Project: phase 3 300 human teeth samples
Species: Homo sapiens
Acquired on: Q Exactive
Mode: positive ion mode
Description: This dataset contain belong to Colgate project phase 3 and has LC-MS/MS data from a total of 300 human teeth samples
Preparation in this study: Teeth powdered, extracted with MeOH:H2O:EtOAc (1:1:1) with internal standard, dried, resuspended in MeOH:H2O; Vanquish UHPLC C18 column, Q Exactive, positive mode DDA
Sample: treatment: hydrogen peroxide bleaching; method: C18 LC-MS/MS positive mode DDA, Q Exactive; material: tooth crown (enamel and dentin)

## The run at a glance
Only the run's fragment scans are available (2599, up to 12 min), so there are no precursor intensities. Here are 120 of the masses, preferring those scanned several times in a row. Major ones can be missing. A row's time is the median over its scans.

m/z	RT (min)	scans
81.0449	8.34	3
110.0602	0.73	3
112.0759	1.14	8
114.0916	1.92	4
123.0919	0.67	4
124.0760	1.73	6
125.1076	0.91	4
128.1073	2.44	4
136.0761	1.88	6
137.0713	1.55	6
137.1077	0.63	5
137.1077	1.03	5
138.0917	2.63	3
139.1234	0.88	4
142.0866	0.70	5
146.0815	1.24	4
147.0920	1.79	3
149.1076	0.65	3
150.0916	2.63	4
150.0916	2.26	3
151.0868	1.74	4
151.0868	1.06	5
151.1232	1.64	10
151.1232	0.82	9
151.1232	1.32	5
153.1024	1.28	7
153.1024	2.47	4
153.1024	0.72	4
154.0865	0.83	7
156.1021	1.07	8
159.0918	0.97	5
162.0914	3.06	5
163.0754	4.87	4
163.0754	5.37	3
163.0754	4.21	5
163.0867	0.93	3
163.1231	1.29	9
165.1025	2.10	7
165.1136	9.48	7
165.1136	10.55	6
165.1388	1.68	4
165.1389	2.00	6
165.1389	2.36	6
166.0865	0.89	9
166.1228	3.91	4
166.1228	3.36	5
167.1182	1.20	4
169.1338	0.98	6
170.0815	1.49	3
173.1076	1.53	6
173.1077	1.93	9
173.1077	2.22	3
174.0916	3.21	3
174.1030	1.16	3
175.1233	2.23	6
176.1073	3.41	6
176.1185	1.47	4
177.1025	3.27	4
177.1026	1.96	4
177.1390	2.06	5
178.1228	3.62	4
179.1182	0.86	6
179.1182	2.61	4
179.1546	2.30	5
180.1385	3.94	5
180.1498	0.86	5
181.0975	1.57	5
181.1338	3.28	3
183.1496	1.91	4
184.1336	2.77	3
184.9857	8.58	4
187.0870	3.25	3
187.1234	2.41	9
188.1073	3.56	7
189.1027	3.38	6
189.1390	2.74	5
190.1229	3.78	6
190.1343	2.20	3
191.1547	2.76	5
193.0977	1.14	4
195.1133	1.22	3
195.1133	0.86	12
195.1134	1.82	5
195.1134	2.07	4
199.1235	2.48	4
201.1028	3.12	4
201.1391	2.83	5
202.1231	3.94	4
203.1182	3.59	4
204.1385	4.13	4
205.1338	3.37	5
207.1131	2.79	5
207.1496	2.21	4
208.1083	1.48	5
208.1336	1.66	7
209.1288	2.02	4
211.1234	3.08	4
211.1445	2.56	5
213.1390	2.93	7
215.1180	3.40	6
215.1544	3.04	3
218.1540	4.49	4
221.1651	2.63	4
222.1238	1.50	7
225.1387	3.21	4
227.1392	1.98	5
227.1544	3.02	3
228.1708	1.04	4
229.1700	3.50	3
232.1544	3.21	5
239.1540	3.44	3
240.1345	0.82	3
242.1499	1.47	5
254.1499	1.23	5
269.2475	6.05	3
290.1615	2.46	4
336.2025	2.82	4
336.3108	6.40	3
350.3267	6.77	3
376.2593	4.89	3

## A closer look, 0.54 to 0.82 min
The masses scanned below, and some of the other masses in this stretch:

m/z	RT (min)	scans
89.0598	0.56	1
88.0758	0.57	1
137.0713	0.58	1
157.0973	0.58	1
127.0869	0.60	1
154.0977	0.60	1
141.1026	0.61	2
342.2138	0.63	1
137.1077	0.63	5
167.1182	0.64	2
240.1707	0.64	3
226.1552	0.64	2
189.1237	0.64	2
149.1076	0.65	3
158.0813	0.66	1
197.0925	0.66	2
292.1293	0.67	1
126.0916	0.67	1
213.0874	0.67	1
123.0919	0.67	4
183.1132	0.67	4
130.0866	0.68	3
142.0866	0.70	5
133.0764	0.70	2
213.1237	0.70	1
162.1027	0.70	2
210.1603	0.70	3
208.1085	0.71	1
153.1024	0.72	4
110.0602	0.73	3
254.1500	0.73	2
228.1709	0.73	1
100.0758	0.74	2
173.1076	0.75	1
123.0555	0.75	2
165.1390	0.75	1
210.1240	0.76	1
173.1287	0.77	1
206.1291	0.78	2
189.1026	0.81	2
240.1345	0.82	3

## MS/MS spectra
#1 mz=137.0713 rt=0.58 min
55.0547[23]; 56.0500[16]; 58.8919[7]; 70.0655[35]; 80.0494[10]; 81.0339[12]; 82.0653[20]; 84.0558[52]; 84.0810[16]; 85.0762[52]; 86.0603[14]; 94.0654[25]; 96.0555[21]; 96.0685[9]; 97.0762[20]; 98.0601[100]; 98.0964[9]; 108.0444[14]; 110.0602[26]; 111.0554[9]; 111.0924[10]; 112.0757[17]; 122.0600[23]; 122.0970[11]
Ion formula probably C7H9N2O+. Estimated probability 0.72.
Annotated peaks:
- 55.0547: C4H7+ (loss of C3H2N2O)
- 56.0500: C3H6N+ (loss of C4H3NO)
- 70.0655: C4H8N+ (loss of C3HNO)
- 80.0494: C5H6N+ (loss of C2H3NO)
- 81.0339: C5H5O+ (loss of C2H4N2)
- 82.0653: C5H8N+ (loss of C2HNO)
- 94.0654: C6H8N+ (loss of HNCO)
- 98.0601: C5H8NO+ (loss of C2HN)
- 108.0444: C6H6NO+ (loss of CH3N)
- 110.0602: C6H8NO+ (loss of HCN)
- 111.0554: C5H7N2O+ (loss of C2H2)

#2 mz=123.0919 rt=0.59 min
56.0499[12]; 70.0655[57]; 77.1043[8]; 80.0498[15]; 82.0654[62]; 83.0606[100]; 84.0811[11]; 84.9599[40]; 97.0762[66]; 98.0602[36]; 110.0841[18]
Ion formula probably C7H11N2+. Estimated probability 0.85.
Annotated peaks:
- 56.0499: C3H6N+ (loss of C4H5N)
- 70.0655: C4H8N+ (loss of C3H3N)
- 80.0498: C5H6N+ (loss of C2H5N)
- 82.0654: C5H8N+ (loss of C2H3N)
- 83.0606: C4H7N2+ (loss of C3H4)
- 84.0811: C5H10N+ (loss of C2HN)
- 97.0762: C5H9N2+ (loss of C2H2)

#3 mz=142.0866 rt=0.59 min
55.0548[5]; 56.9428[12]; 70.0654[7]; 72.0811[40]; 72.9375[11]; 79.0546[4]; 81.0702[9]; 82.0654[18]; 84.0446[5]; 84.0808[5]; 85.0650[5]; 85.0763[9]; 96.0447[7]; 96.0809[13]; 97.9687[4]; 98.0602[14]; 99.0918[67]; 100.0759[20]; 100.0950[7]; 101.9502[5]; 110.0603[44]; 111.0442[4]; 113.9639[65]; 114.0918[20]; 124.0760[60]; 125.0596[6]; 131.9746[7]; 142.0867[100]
C7H12NO2+; most likely C7H11NO2 as [M+H]+. No structure assigned. Estimated probability 0.88.
Annotated peaks:
- 55.0548: C4H7+ (loss of C3H5NO2)
- 70.0654: C4H8N+ (loss of C3H4O2)
- 72.0811: C4H10N+ (loss of C3H2O2)
- 79.0546: C6H7+ (loss of CH5NO2)
- 81.0702: C6H9+ (loss of CH3NO2)
- 82.0654: C5H8N+ (loss of C2H4O2)
- 84.0446: C4H6NO+ (loss of C3H6O)
- 84.0808: C5H10N+ (loss of C2H2O2)
- 85.0650: C5H9O+ (loss of C2H3NO)
- 96.0447: C5H6NO+ (loss of C2H6O)
- 96.0809: C6H10N+ (loss of CH2O2)
- 98.0602: C5H8NO+ (loss of C2H4O)
- 100.0759: C5H10NO+ (loss of C2H2O)
- 110.0603: C6H8NO+ (loss of CH4O)
- 111.0442: C6H7O2+ (loss of CH5N)
- 114.0918: C6H12NO+ (loss of CO)
- 124.0760: C7H10NO+ (loss of H2O)
- 125.0596: C7H9O2+ (loss of NH3)
- 142.0867: C7H12NO2+ (precursor)

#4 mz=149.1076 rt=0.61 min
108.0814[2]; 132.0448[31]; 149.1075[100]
Ion formula probably C9H13N2+.

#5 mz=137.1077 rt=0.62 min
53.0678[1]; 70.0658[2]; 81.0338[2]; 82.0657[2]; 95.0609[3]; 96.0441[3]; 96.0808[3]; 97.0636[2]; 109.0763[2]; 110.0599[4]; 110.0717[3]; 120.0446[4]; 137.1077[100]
Ion formula probably C8H13N2+.

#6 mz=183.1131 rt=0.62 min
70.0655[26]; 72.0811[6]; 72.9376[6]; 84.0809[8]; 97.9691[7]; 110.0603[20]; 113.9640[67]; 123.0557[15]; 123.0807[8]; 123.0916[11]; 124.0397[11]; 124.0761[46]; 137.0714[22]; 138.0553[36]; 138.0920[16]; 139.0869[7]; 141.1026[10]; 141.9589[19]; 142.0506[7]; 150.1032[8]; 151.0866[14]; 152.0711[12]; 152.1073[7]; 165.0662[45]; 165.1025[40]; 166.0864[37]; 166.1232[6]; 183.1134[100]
Ion formula probably C9H15N2O2+. A better scan would help confirm this. Estimated probability 0.85.
Annotated peaks:
- 70.0655: C4H8N+ (loss of C5H7NO2)
- 72.0811: C4H10N+ (loss of C5H5NO2)
- 84.0809: C5H10N+ (loss of C4H5NO2)
- 110.0603: C6H8NO+ (loss of C3H7NO)
- 123.0557: C6H7N2O+ (loss of C3H8O)
- 123.0807: C8H11O+ (loss of CH4N2O)
- 123.0916: C7H11N2+ (loss of C2H4O2)
- 124.0397: C6H6NO2+ (loss of C3H9N)
- 124.0761: C7H10NO+ (loss of C2H5NO)
- 137.0714: C7H9N2O+ (loss of C2H6O)
- 138.0553: C7H8NO2+ (loss of C2H7N)
- 138.0920: C8H12NO+ (loss of CH3NO)
- 139.0869: C7H11N2O+ (loss of C2H4O)
- 141.1026: C7H13N2O+ (loss of C2H2O)
- 151.0866: C8H11N2O+ (loss of CH4O)
- 152.0711: C8H10NO2+ (loss of CH5N)
- 165.1025: C9H13N2O+ (loss of H2O)
- 166.0864: C9H12NO2+ (loss of NH3)
- 183.1134: C9H15N2O2+ (precursor)

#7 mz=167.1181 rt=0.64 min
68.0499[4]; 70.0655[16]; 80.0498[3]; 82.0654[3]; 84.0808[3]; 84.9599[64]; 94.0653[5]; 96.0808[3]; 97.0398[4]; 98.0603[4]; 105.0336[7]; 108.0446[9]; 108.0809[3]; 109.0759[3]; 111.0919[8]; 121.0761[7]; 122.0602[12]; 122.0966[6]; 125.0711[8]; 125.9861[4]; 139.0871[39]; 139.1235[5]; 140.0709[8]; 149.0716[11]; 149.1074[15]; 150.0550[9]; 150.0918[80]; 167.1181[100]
C9H15N2O+; most likely C9H14N2O as [M+H]+. No structure assigned. Estimated probability 0.85.
Annotated peaks:
- 68.0499: C4H6N+ (loss of C5H9NO)
- 70.0655: C4H8N+ (loss of C5H7NO)
- 94.0653: C6H8N+ (loss of C3H7NO)
- 96.0808: C6H10N+ (loss of C3H5NO)
- 97.0398: C4H5N2O+ (loss of C5H10)
- 98.0603: C5H8NO+ (loss of C4H7N)
- 108.0446: C6H6NO+ (loss of C3H9N)
- 111.0919: C6H11N2+ (loss of C3H4O)
- 121.0761: C7H9N2+ (loss of C2H6O)
- 122.0602: C7H8NO+ (loss of C2H7N)
- 122.0966: C8H12N+ (loss of CH3NO)
- 125.0711: C6H9N2O+ (loss of C3H6)
- 139.0871: C7H11N2O+ (loss of C2H4)
- 139.1235: C8H15N2+ (loss of CO)
- 149.1074: C9H13N2+ (loss of H2O)
- 150.0918: C9H12NO+ (loss of NH3)
- 167.1181: C9H15N2O+ (precursor)

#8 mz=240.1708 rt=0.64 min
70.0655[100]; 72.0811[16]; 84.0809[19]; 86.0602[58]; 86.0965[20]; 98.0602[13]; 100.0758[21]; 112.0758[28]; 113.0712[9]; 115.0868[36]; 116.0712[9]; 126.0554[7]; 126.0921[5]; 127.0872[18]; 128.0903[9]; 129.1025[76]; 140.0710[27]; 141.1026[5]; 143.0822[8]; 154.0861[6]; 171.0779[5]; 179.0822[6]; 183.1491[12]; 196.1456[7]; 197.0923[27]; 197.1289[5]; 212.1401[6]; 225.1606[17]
Ion formula probably C12H22N3O2+. Estimated probability 0.51.
Annotated peaks:
- 70.0655: C4H8N+ (loss of C8H14N2O2)
- 72.0811: C4H10N+ (loss of C8H12N2O2)
- 84.0809: C5H10N+ (loss of C7H12N2O2)
- 86.0602: C4H8NO+ (loss of C8H14N2O)
- 86.0965: C5H12N+ (loss of C7H10N2O2)
- 98.0602: C5H8NO+ (loss of C7H14N2O)
- 100.0758: C5H10NO+ (loss of C7H12N2O)
- 112.0758: C6H10NO+ (loss of C6H12N2O)
- 113.0712: C5H9N2O+ (loss of C7H13NO)
- 115.0868: C5H11N2O+ (loss of C7H11NO)
- 116.0712: C5H10NO2+ (loss of C7H12N2)
- 126.0554: C6H8NO2+ (loss of C6H14N2)
- 126.0921: C7H12NO+ (loss of C5H10N2O)
- 127.0872: C6H11N2O+ (loss of C6H11NO)
- 129.1025: C6H13N2O+ (loss of C6H9NO)
- 140.0710: C7H10NO2+ (loss of C5H12N2)
- 141.1026: C7H13N2O+ (loss of C5H9NO)
- 143.0822: C6H11N2O2+ (loss of C6H11N)
- 154.0861: C8H12NO2+ (loss of C4H10N2)
- 183.1491: C10H19N2O+ (loss of C2H3NO)
- 196.1456: C10H18N3O+ (loss of C2H4O)
- 197.1289: C10H17N2O2+ (loss of C2H5N)
- 212.1401: C10H18N3O2+ (loss of C2H4)

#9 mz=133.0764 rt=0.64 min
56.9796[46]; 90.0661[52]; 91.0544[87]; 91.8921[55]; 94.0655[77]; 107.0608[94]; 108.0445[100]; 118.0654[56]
Ion formula C8H9N2+; adduct and structure open. A better scan would help confirm this.

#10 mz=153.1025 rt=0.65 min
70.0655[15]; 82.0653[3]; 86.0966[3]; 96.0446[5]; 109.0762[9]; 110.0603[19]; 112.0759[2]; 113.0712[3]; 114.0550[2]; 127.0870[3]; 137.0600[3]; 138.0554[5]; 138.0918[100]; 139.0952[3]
Ion formula C8H13N2O+; adduct and structure open.

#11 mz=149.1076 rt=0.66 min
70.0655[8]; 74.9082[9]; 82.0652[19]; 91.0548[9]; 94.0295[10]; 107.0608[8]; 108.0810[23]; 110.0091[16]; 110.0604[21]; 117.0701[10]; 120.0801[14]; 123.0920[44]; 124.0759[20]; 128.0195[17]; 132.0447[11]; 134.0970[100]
Ion formula C9H13N2+; adduct and structure open.

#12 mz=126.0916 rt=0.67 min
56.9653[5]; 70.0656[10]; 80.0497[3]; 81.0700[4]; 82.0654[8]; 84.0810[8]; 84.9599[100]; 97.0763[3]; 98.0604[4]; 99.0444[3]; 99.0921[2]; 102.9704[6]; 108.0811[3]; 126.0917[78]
Ion formula C7H12NO+; adduct and structure open. A better scan would help confirm this.

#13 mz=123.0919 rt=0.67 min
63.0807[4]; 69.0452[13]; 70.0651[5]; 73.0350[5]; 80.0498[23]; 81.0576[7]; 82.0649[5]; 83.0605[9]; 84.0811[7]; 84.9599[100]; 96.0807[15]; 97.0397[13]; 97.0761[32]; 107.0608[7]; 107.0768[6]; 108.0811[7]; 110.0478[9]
Ion formula probably C7H11N2+. Much of the strong signal is not assigned to this ion.

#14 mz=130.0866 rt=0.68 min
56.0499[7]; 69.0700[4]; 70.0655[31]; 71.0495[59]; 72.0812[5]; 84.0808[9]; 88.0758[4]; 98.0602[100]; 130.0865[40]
C6H12NO2+; most likely C6H11NO2 as [M+H]+. No structure assigned. Estimated probability 0.76.
Annotated peaks:
- 56.0499: C3H6N+ (loss of C3H6O2)
- 70.0655: C4H8N+ (loss of C2H4O2)
- 71.0495: C4H7O+ (loss of C2H5NO)
- 72.0812: C4H10N+ (loss of C2H2O2)
- 84.0808: C5H10N+ (loss of CH2O2)
- 88.0758: C4H10NO+ (loss of C2H2O)
- 98.0602: C5H8NO+ (loss of CH4O)
- 130.0865: C6H12NO2+ (precursor)

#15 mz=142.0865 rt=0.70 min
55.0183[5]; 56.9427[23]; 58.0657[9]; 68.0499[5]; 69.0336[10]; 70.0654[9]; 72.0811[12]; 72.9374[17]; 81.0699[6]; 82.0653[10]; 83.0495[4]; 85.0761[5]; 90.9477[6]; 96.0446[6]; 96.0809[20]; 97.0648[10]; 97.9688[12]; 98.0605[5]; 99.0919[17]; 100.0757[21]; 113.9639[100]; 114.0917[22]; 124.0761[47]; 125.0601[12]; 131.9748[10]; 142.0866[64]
C7H12NO2+; most likely C7H11NO2 as [M+H]+. No structure assigned.

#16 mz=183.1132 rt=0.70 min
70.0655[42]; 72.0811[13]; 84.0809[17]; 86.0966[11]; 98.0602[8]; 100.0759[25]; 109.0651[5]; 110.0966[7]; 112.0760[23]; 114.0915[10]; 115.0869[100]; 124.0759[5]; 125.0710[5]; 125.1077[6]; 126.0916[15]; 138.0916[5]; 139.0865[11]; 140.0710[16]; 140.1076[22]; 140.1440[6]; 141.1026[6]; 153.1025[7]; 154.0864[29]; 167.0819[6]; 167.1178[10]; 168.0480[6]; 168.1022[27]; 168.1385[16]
Ion formula probably C9H15N2O2+. Estimated probability 0.76.
Annotated peaks:
- 70.0655: C4H8N+ (loss of C5H7NO2)
- 72.0811: C4H10N+ (loss of C5H5NO2)
- 84.0809: C5H10N+ (loss of C4H5NO2)
- 86.0966: C5H12N+ (loss of C4H3NO2)
- 98.0602: C5H8NO+ (loss of C4H7NO)
- 100.0759: C5H10NO+ (loss of C4H5NO)
- 109.0651: C7H9O+ (loss of C2H6N2O)
- 110.0966: C7H12N+ (loss of C2H3NO2)
- 112.0760: C6H10NO+ (loss of C3H5NO)
- 114.0915: C6H12NO+ (loss of C3H3NO)
- 115.0869: C5H11N2O+ (loss of C4H4O)
- 124.0759: C7H10NO+ (loss of C2H5NO)
- 125.0710: C6H9N2O+ (loss of C3H6O)
- 125.1077: C7H13N2+ (loss of C2H2O2)
- 126.0916: C7H12NO+ (loss of C2H3NO)
- 138.0916: C8H12NO+ (loss of CH3NO)
- 139.0865: C7H11N2O+ (loss of C2H4O)
- 140.0710: C7H10NO2+ (loss of C2H5N)
- 140.1076: C8H14NO+ (loss of HNCO)
- 141.1026: C7H13N2O+ (loss of C2H2O)
- 153.1025: C8H13N2O+ (loss of CH2O)
- 154.0864: C8H12NO2+ (loss of CH3N)
- 167.0819: C8H11N2O2+ (loss of CH4)

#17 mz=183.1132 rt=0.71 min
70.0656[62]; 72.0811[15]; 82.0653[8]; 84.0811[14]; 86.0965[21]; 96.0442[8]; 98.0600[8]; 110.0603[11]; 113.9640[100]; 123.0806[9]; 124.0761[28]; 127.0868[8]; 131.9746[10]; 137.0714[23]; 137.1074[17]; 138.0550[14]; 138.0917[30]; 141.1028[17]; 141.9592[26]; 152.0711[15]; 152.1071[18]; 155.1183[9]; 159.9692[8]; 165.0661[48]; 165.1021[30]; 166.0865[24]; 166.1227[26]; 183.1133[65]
Ion formula probably C9H15N2O2+. A better scan would help confirm this. Estimated probability 0.85.
Annotated peaks:
- 70.0656: C4H8N+ (loss of C5H7NO2)
- 72.0811: C4H10N+ (loss of C5H5NO2)
- 82.0653: C5H8N+ (loss of C4H7NO2)
- 84.0811: C5H10N+ (loss of C4H5NO2)
- 86.0965: C5H12N+ (loss of C4H3NO2)
- 96.0442: C5H6NO+ (loss of C4H9NO)
- 98.0600: C5H8NO+ (loss of C4H7NO)
- 110.0603: C6H8NO+ (loss of C3H7NO)
- 123.0806: C8H11O+ (loss of CH4N2O)
- 124.0761: C7H10NO+ (loss of C2H5NO)
- 127.0868: C6H11N2O+ (loss of C3H4O)
- 137.0714: C7H9N2O+ (loss of C2H6O)
- 137.1074: C8H13N2+ (loss of CH2O2)
- 138.0550: C7H8NO2+ (loss of C2H7N)
- 138.0917: C8H12NO+ (loss of CH3NO)
- 141.1028: C7H13N2O+ (loss of C2H2O)
- 152.0711: C8H10NO2+ (loss of CH5N)
- 155.1183: C8H15N2O+ (loss of CO)
- 165.1021: C9H13N2O+ (loss of H2O)
- 166.0865: C9H12NO2+ (loss of NH3)
- 183.1133: C9H15N2O2+ (precursor)

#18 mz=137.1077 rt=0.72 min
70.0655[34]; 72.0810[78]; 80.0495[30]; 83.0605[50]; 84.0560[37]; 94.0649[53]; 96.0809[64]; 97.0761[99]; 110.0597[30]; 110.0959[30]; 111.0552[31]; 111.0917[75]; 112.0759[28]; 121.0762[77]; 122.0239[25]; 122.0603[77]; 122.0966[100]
Ion formula C8H13N2+; adduct and structure open. Estimated probability 0.92.
Annotated peaks:
- 70.0655: C4H8N+ (loss of C4H5N)
- 72.0810: C4H10N+ (loss of C4H3N)
- 80.0495: C5H6N+ (loss of C3H7N)
- 83.0605: C4H7N2+ (loss of C4H6)
- 94.0649: C6H8N+ (loss of C2H5N)
- 96.0809: C6H10N+ (loss of C2H3N)
- 97.0761: C5H9N2+ (loss of C3H4)
- 110.0959: C7H12N+ (loss of HCN)
- 111.0917: C6H11N2+ (loss of C2H2)
- 121.0762: C7H9N2+ (loss of CH4)

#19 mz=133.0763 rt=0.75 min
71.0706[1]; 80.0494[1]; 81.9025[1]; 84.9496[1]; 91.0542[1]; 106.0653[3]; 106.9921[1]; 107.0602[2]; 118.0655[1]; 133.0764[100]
Ion formula probably C8H9N2+. Estimated probability 0.65.
Annotated peaks:
- 80.0494: C5H6N+ (loss of C3H3N)
- 91.0542: C7H7+ (loss of CH2N2)
- 106.0653: C7H8N+ (loss of HCN)
- 107.0602: C6H7N2+ (loss of C2H2)
- 133.0764: C8H9N2+ (precursor)
Structure candidates, most likely first:
- 7-methyl-4H-azepine-4-carbonitrile, CC1=NC=CC(C#N)C=C1 as [M+H]+, p=8%
- 2-Acetyl-3-ethylpyrazine, CCc1nccnc1C(C)=O as [M+H-H2O]+, p=4%
- 4-methyl-7H-cyclopenta[d]pyrimidine, Cc1ncnc2c1C=CC2 as [M+H]+, p=4%
- other, p=84%

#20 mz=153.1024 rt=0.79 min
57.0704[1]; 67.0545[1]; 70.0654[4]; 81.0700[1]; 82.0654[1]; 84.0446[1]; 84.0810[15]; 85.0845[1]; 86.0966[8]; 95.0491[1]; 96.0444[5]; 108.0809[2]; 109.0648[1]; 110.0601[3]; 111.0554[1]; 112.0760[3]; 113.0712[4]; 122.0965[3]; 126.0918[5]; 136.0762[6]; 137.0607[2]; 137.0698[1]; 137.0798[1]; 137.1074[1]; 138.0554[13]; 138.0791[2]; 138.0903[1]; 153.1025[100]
C8H13N2O+; most likely C8H12N2O as [M+H]+. No structure assigned. Estimated probability 0.84.
Annotated peaks:
- 57.0704: C4H9+ (loss of C4H4N2O)
- 67.0545: C5H7+ (loss of C3H6N2O)
- 70.0654: C4H8N+ (loss of C4H5NO)
- 81.0700: C6H9+ (loss of C2H4N2O)
- 82.0654: C5H8N+ (loss of C3H5NO)
- 84.0446: C4H6NO+ (loss of C4H7N)
- 84.0810: C5H10N+ (loss of C3H3NO)
- 86.0966: C5H12N+ (loss of C3HNO)
- 95.0491: C6H7O+ (loss of C2H6N2)
- 96.0444: C5H6NO+ (loss of C3H7N)
- 108.0809: C7H10N+ (loss of CH3NO)
- 109.0648: C7H9O+ (loss of CH4N2)
- 110.0601: C6H8NO+ (loss of C2H5N)
- 111.0554: C5H7N2O+ (loss of C3H6)
- 112.0760: C6H10NO+ (loss of C2H3N)
- 113.0712: C5H9N2O+ (loss of C3H4)
- 126.0918: C7H12NO+ (loss of HCN)
- 136.0762: C8H10NO+ (loss of NH3)
- 138.0791: C7H10N2O+•
- 153.1025: C8H13N2O+ (precursor)

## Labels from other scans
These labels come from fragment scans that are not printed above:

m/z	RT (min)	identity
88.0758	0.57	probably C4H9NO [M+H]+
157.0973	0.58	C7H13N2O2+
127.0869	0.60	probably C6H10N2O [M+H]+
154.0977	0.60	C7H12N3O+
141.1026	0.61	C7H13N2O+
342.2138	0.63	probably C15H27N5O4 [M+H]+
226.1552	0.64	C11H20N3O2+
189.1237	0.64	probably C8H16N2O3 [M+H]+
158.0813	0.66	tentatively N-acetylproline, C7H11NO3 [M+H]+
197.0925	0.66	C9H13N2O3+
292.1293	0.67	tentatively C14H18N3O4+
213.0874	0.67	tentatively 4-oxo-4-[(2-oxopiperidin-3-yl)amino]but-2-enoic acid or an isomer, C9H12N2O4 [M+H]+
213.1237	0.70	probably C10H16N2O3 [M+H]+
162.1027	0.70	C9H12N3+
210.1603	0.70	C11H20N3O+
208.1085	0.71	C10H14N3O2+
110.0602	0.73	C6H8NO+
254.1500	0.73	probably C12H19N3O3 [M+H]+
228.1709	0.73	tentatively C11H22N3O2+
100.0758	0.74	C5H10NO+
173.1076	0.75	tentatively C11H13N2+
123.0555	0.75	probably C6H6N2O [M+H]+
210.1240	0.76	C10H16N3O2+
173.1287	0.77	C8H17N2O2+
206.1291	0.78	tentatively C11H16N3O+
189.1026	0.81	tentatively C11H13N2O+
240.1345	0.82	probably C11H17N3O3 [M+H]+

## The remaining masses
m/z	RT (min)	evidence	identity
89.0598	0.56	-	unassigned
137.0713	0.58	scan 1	tentatively C7H9N2O+
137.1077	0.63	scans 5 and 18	tentatively C8H13N2+
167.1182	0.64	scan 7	probably C9H14N2O [M+H]+
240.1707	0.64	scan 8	tentatively C12H22N3O2+
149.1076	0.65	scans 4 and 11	tentatively C9H13N2+
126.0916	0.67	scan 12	probably C7H12NO+
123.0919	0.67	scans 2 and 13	tentatively C7H11N2+
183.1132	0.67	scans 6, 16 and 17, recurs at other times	tentatively C9H15N2O2+ (perhaps background, or a peak's tail)
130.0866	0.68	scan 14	probably C6H11NO2 [M+H]+
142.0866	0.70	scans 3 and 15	probably C7H11NO2 [M+H]+
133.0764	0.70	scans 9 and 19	probably C8H9N2+
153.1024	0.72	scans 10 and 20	probably C8H12N2O [M+H]+
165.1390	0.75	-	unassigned